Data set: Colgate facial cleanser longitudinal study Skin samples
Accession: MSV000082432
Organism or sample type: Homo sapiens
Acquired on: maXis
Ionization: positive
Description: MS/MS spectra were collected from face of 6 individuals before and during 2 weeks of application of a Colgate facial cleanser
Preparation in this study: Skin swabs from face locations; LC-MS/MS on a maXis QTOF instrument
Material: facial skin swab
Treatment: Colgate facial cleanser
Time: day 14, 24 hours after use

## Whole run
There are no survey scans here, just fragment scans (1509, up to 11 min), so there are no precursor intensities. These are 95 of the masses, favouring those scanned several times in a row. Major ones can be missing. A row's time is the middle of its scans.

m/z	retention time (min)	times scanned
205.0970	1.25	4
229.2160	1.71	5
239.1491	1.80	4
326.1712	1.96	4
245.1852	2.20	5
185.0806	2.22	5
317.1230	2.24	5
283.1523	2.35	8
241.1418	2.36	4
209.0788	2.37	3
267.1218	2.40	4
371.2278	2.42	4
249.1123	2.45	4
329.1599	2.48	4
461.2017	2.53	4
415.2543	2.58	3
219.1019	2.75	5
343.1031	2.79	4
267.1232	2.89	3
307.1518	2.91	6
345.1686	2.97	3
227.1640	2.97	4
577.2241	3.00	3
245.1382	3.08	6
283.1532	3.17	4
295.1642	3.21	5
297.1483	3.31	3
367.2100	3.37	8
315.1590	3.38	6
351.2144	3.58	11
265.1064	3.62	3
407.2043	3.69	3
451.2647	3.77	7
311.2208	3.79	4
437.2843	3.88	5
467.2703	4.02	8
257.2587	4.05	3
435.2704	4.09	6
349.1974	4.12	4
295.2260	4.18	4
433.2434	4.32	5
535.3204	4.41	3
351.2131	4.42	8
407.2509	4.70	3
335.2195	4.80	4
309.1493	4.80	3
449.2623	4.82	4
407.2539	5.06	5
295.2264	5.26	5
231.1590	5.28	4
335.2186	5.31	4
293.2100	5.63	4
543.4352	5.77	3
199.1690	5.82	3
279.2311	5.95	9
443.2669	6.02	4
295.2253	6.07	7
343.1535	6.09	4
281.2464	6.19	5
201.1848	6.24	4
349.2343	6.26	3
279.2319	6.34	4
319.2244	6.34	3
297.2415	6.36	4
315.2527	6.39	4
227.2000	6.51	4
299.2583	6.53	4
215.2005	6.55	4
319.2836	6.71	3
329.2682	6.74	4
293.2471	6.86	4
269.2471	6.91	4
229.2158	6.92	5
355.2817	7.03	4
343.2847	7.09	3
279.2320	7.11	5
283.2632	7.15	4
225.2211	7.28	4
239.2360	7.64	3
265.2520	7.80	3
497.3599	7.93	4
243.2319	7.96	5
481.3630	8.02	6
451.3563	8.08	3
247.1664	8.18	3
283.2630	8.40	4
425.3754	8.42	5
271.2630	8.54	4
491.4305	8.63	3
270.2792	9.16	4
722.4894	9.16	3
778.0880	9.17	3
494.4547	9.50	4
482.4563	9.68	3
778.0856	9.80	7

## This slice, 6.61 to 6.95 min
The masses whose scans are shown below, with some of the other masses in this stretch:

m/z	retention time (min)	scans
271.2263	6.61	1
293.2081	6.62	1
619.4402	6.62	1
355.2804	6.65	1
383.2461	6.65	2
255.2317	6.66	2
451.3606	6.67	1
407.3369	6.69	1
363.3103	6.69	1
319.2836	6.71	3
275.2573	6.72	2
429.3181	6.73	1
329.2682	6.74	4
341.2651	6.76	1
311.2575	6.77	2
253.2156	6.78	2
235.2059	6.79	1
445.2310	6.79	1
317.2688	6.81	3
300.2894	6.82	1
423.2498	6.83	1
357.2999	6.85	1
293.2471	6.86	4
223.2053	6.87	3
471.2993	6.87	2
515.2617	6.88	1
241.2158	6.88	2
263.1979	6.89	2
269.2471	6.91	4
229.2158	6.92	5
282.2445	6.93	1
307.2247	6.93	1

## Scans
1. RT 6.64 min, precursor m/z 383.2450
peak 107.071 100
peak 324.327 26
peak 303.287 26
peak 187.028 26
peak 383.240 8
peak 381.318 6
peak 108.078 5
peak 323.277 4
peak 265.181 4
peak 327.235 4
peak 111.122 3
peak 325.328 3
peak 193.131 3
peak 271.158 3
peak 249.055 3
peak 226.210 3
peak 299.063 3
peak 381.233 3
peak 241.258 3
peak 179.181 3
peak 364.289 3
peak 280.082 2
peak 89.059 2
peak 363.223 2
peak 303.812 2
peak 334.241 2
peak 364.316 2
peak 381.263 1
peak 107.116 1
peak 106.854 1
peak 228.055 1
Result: Tentatively 2-(2-tetradecoxyethoxy)ethyl hydrogen sulfate, CCCCCCCCCCCCCCOCCOCCOS(=O)(=O)O or a related isomer (C18H38O6S, [M+H]+). Class: Organic sulfuric acids and derivatives.
Peak assignments: 107.071 = C4H11O3+; 187.028 = C4H11O6S+; 303.287 = C18H39O3+ (SO3 lost)

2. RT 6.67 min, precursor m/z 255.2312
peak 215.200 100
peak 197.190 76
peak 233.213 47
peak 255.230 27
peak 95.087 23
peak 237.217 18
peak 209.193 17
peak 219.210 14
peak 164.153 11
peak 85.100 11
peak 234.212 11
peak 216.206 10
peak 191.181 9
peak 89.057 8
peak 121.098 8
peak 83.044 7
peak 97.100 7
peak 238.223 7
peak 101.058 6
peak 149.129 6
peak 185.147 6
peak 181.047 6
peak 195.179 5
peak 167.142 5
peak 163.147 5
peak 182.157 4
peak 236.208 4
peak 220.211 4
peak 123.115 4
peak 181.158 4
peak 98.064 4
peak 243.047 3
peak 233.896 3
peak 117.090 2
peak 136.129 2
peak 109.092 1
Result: C16H31O2+; most likely C16H30O2 as [M+H]+. No structure assigned. This scan alone may not settle the call.
Peak assignments: 85.100 = C6H13+; 95.087 = C7H11+; 97.100 = C7H13+; 167.142 = C11H19O+ (C5H12O lost); 197.190 = C13H25O+ (C3H6O lost); 215.200 = C13H27O2+ (C3H4 lost); 219.210 = C16H27+ (2 H2O lost); 255.230 = C16H31O2+ precursor

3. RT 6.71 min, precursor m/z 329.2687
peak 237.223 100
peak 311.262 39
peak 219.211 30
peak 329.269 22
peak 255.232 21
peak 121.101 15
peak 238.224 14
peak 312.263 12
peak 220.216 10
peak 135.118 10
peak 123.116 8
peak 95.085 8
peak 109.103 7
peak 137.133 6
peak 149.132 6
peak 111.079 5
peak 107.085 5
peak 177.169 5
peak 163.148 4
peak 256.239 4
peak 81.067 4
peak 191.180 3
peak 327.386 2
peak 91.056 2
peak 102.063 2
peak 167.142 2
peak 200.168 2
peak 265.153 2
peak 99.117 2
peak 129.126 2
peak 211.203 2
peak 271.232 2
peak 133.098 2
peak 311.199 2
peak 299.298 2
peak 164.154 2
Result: Likely the lipid MG 16:1 (C19H36O4, [M+H]+).
Peak assignments: 95.085 = C7H11+; 107.085 = C8H11+; 111.079 = C7H11O+; 121.101 = C9H13+; 123.116 = C9H15+; 137.133 = C10H17+; 149.132 = C11H17+; 163.148 = C12H19+; 219.211 = C16H27+; 237.223 = C16H29O+ (C3H8O3 lost); 255.232 = C16H31O2+ (C3H6O2 lost); 329.269 = C19H37O4+ precursor

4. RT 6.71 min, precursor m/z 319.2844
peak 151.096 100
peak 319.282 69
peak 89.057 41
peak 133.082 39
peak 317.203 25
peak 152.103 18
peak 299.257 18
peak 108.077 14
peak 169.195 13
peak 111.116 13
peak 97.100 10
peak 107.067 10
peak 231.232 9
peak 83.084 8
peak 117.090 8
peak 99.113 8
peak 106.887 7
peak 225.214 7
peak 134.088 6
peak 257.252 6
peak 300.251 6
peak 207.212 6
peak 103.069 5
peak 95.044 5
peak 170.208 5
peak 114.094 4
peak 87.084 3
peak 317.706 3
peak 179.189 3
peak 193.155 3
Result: Composition C18H39O4+; not identified further. This scan alone may not settle the call.

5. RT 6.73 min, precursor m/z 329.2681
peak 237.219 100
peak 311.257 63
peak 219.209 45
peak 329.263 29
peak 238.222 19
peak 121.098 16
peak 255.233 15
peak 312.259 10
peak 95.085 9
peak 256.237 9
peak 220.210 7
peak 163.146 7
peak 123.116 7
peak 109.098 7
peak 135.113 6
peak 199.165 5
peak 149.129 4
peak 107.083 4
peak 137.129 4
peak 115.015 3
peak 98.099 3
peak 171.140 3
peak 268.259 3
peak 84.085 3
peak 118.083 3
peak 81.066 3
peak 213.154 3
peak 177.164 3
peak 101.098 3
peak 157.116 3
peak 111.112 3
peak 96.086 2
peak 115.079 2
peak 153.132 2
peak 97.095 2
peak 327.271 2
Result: Likely the lipid MG 16:1 (C19H36O4, [M+H]+).
Peak assignments: 95.085 = C7H11+; 123.116 = C9H15+; 219.209 = C16H27+; 237.219 = C16H29O+ (C3H8O3 lost); 255.233 = C16H31O2+ (C3H6O2 lost); 311.257 = C19H35O3+ (H2O lost)

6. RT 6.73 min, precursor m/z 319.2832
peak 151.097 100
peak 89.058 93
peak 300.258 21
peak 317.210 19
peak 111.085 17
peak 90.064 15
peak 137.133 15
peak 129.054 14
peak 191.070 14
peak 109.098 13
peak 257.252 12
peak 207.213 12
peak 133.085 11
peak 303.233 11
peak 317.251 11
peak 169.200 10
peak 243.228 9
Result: Ranked ion formulas (unconfirmed): C18H39O4+, score 0.54. Top candidate: [M+H]+ of C18H38O4. Assuming C18H39O4+: fragment formulas: 151.097 C6H15O4+, 137.133 C10H17+.

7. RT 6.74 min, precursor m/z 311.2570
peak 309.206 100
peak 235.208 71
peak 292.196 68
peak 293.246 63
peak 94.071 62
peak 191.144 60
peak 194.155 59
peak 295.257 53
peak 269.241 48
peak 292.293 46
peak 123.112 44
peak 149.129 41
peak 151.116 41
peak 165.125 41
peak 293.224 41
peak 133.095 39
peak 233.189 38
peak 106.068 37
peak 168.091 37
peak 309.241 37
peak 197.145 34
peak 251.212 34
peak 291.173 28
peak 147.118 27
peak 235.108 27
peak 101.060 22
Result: Mass differences fit H2O to 293.246.

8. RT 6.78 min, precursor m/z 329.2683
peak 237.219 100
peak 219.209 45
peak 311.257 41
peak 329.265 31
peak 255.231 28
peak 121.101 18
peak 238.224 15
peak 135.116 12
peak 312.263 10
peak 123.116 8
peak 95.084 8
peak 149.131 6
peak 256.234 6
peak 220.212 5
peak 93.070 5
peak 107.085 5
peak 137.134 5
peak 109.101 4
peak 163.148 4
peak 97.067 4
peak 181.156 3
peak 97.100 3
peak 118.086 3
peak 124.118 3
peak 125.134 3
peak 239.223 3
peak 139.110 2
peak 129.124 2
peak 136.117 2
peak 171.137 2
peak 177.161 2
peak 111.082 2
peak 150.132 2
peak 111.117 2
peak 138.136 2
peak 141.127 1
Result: Likely the lipid MG 16:1 (C19H36O4, [M+H]+).
Peak assignments: 93.070 = C7H9+; 107.085 = C8H11+; 109.101 = C8H13+; 121.101 = C9H13+; 123.116 = C9H15+; 135.116 = C10H15+; 219.209 = C16H27+; 237.219 = C16H29O+ (C3H8O3 lost); 255.231 = C16H31O2+ (C3H6O2 lost); 311.257 = C19H35O3+ (H2O lost); 329.265 = C19H37O4+ precursor

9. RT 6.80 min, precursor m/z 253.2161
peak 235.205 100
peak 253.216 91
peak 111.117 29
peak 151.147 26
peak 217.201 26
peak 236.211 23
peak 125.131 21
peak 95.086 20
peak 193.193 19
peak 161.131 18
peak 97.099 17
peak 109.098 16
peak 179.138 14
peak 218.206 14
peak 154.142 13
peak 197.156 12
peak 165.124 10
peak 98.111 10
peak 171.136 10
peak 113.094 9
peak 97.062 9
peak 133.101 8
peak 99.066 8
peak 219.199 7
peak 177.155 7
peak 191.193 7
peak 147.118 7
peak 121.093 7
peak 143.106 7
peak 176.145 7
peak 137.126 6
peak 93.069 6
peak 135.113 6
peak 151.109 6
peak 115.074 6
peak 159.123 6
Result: Composition C16H29O2+; not identified further. This scan alone may not settle the call.

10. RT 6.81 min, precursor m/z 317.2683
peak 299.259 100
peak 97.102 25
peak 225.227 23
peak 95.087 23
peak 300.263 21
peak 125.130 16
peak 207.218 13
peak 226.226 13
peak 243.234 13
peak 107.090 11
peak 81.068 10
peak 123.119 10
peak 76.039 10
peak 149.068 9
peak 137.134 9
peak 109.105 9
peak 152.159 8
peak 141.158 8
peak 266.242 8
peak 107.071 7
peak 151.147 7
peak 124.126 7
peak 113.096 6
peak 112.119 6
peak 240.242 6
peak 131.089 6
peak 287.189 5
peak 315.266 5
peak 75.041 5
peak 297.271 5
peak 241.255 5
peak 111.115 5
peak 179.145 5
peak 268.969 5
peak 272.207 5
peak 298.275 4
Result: Composition C18H37O4+; not identified further. This scan alone may not settle the call.

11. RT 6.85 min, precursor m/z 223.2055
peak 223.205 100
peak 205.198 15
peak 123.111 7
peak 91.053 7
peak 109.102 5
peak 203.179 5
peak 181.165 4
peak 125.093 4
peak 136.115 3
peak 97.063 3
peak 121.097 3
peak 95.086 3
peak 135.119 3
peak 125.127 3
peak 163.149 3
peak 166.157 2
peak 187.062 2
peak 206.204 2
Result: C15H27O+; most likely C15H26O as [M+H]+. No structure assigned.

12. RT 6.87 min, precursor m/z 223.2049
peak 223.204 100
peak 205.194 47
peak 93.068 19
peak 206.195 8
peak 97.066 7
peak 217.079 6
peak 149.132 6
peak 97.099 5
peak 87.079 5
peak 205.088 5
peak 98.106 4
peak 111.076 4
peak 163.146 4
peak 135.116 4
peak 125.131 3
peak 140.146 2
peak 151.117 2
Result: C15H27O+; most likely C15H26O as [M+H]+. No structure assigned.
Peak assignments: 87.079 = C5H11O+; 93.068 = C7H9+; 97.066 = C6H9O+; 125.131 = C9H17+ (C6H10O lost); 135.116 = C10H15+ (C5H12O lost); 149.132 = C11H17+ (C4H10O lost); 205.194 = C15H25+ (H2O lost); 223.204 = C15H27O+ precursor
Candidates for C15H26O [M+H]+, with the chance of each: Guaiol(-), CC1CCC(C(C)(C)O)CC2=C1CCC2C (0.17); 4,10,12,12-tetramethyl-11-oxatricyclo[5.3.2.01,5]dodecane, CC1CCC23OC(C)(C)C(CCC2C)CC13 (0.08); Patchoulol, CC1CCC2(O)C(C)(C)C3CCC2(C)C1C3 (0.06); something else (0.69)

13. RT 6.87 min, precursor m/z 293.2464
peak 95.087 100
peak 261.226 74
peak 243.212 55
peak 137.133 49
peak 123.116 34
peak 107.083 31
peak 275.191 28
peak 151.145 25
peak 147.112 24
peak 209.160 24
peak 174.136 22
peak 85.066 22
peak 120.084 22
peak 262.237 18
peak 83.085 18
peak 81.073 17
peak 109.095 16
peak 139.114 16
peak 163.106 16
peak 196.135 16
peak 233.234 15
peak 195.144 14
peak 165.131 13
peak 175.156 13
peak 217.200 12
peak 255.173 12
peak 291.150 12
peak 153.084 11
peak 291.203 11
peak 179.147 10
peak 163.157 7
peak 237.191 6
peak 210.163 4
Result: Low-mass fragments fit 137.133 C10H17+, 85.066 C5H9O+, 83.085 C6H11+.

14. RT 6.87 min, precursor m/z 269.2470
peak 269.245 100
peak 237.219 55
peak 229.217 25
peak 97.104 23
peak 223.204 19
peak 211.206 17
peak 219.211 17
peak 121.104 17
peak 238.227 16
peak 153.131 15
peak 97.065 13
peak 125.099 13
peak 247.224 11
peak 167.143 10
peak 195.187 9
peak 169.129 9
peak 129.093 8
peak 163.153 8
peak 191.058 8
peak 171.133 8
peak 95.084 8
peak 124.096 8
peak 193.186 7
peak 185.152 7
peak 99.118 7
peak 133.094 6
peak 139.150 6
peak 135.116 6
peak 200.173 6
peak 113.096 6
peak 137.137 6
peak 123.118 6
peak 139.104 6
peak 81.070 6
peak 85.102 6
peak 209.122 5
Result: Composition C17H33O2+; not identified further.

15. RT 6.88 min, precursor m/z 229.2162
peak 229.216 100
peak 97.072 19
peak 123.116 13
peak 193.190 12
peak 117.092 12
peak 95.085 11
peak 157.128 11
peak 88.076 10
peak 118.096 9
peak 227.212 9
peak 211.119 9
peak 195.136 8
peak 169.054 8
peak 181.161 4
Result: Composition C14H29O2+; not identified further. This scan alone may not settle the call.

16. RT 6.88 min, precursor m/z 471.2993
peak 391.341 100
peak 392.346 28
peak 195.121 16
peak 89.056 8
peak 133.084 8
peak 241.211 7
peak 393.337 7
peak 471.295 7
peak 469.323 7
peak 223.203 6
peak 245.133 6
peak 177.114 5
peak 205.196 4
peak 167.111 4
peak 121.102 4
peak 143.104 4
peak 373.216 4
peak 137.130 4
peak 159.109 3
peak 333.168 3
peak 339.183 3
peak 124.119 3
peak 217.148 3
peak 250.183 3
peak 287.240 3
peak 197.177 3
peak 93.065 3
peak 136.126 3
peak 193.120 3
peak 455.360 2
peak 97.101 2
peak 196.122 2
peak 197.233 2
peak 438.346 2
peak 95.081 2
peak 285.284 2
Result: Tentatively CCCCCCCCCCCCCCOCCOCCOCCOCCOS(=O)(=O)O or a related isomer (C22H46O8S, [M+H]+). Class: Organic sulfuric acids and derivatives. This scan alone may not settle the call.
Peak assignments: 121.102 = C9H13+; 133.084 = C6H13O3+; 195.121 = C12H19S+; 205.196 = C15H25+; 391.341 = C22H47O5+ (SO3 lost); 471.295 = C22H47O8S+ precursor

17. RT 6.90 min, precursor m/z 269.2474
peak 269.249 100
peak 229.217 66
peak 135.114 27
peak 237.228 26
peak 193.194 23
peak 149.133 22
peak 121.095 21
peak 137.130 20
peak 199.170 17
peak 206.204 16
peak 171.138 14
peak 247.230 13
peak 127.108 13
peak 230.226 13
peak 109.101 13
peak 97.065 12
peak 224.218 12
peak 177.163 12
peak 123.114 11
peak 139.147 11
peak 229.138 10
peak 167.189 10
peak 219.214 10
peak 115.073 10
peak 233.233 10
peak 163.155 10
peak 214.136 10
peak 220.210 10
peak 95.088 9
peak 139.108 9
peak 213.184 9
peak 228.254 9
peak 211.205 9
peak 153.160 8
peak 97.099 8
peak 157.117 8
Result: Tentative composition C17H33O2+.

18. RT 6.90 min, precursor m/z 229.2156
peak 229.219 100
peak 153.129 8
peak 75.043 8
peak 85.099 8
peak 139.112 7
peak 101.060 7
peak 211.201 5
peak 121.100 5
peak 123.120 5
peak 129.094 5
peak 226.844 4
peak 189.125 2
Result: Low-mass fragments fit 101.060 C5H9O2+, 75.043 C3H7O2+.

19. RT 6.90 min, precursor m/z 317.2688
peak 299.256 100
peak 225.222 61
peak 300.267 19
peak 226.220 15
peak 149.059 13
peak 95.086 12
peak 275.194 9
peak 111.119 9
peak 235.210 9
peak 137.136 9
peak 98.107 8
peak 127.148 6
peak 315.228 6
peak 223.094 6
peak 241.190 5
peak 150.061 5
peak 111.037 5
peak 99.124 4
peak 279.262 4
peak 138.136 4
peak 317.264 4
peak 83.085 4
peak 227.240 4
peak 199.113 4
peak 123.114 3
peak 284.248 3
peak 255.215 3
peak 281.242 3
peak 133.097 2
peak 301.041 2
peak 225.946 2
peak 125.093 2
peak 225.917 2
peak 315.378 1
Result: Tentatively the lipid MG 15:0 (C18H36O4, [M+H]+). This scan alone may not settle the call.
Peak assignments: 95.086 = C7H11+; 127.148 = C9H19+; 225.222 = C15H29O+ (C3H8O3 lost); 299.256 = C18H35O3+ (H2O lost); 317.264 = C18H37O4+ precursor

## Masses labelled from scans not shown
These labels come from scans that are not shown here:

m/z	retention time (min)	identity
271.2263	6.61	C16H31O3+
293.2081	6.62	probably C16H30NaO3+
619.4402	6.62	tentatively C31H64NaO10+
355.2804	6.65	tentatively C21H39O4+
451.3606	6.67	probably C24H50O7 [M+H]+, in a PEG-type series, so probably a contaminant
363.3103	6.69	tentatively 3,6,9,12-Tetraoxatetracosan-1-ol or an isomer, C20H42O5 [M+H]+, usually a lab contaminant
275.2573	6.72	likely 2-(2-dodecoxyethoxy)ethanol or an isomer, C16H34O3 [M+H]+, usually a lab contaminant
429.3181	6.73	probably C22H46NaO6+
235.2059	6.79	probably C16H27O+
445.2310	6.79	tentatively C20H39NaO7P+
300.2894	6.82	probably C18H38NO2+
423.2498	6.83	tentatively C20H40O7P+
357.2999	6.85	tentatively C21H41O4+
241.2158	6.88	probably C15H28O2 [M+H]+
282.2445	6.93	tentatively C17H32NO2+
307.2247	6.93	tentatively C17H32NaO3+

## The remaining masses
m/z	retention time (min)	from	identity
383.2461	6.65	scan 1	tentatively 2-(2-tetradecoxyethoxy)ethyl hydrogen sulfate or an isomer, C18H38O6S [M+H]+, usually a lab contaminant
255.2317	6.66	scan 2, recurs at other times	probably C16H30O2 [M+H]+ (perhaps background, or a peak's tail)
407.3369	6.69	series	probably a PEG-type polymer or detergent, in a series 44.026 Da apart in neutral mass
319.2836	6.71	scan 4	probably C18H39O4+, in a PEG-type series, so probably a contaminant
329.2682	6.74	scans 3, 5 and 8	likely MG 16:1, C19H36O4 [M+H]+
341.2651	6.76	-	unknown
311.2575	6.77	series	probably a PEG-type polymer or detergent, in a series 44.026 Da apart in neutral mass
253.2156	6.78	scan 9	probably C16H29O2+
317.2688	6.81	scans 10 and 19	tentatively MG 15:0, C18H36O4 [M+H]+
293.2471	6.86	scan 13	unknown
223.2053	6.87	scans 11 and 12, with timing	probably [M+H-H2O]+ of the molecule that gives 241.2158 (C15H28O2)
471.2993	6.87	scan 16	tentatively CCCCCCCCCCCCCCOCCOCCOCCOCCOS(=O)(=O)O or an isomer, C22H46O8S [M+H]+, usually a lab contaminant
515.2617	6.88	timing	probably [M+2Na-H]+ of the molecule that gives 471.2993 (tentatively CCCCCCCCCCCCCCOCCOCCOCCOCCOS(=O)(=O)O or an isomer), usually a lab contaminant
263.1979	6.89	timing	probably [M+Na]+ of the molecule that gives 241.2158 (C15H28O2)
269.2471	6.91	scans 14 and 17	probably C17H33O2+
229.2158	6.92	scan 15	probably C14H29O2+

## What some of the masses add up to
- At 6.87 min, 2 masses probably come from one molecule, tentatively CCCCCCCCCCCCCCOCCOCCOCCOCCOS(=O)(=O)O or an isomer (C22H46O8S), usually a lab contaminant: 471.2993 [M+H]+ and 515.2617 [M+2Na-H]+.
- At 6.88 min, 3 masses probably come from one molecule, C15H28O2: 241.2158 [M+H]+, 263.1979 [M+Na]+ and 223.2053 [M+H-H2O]+.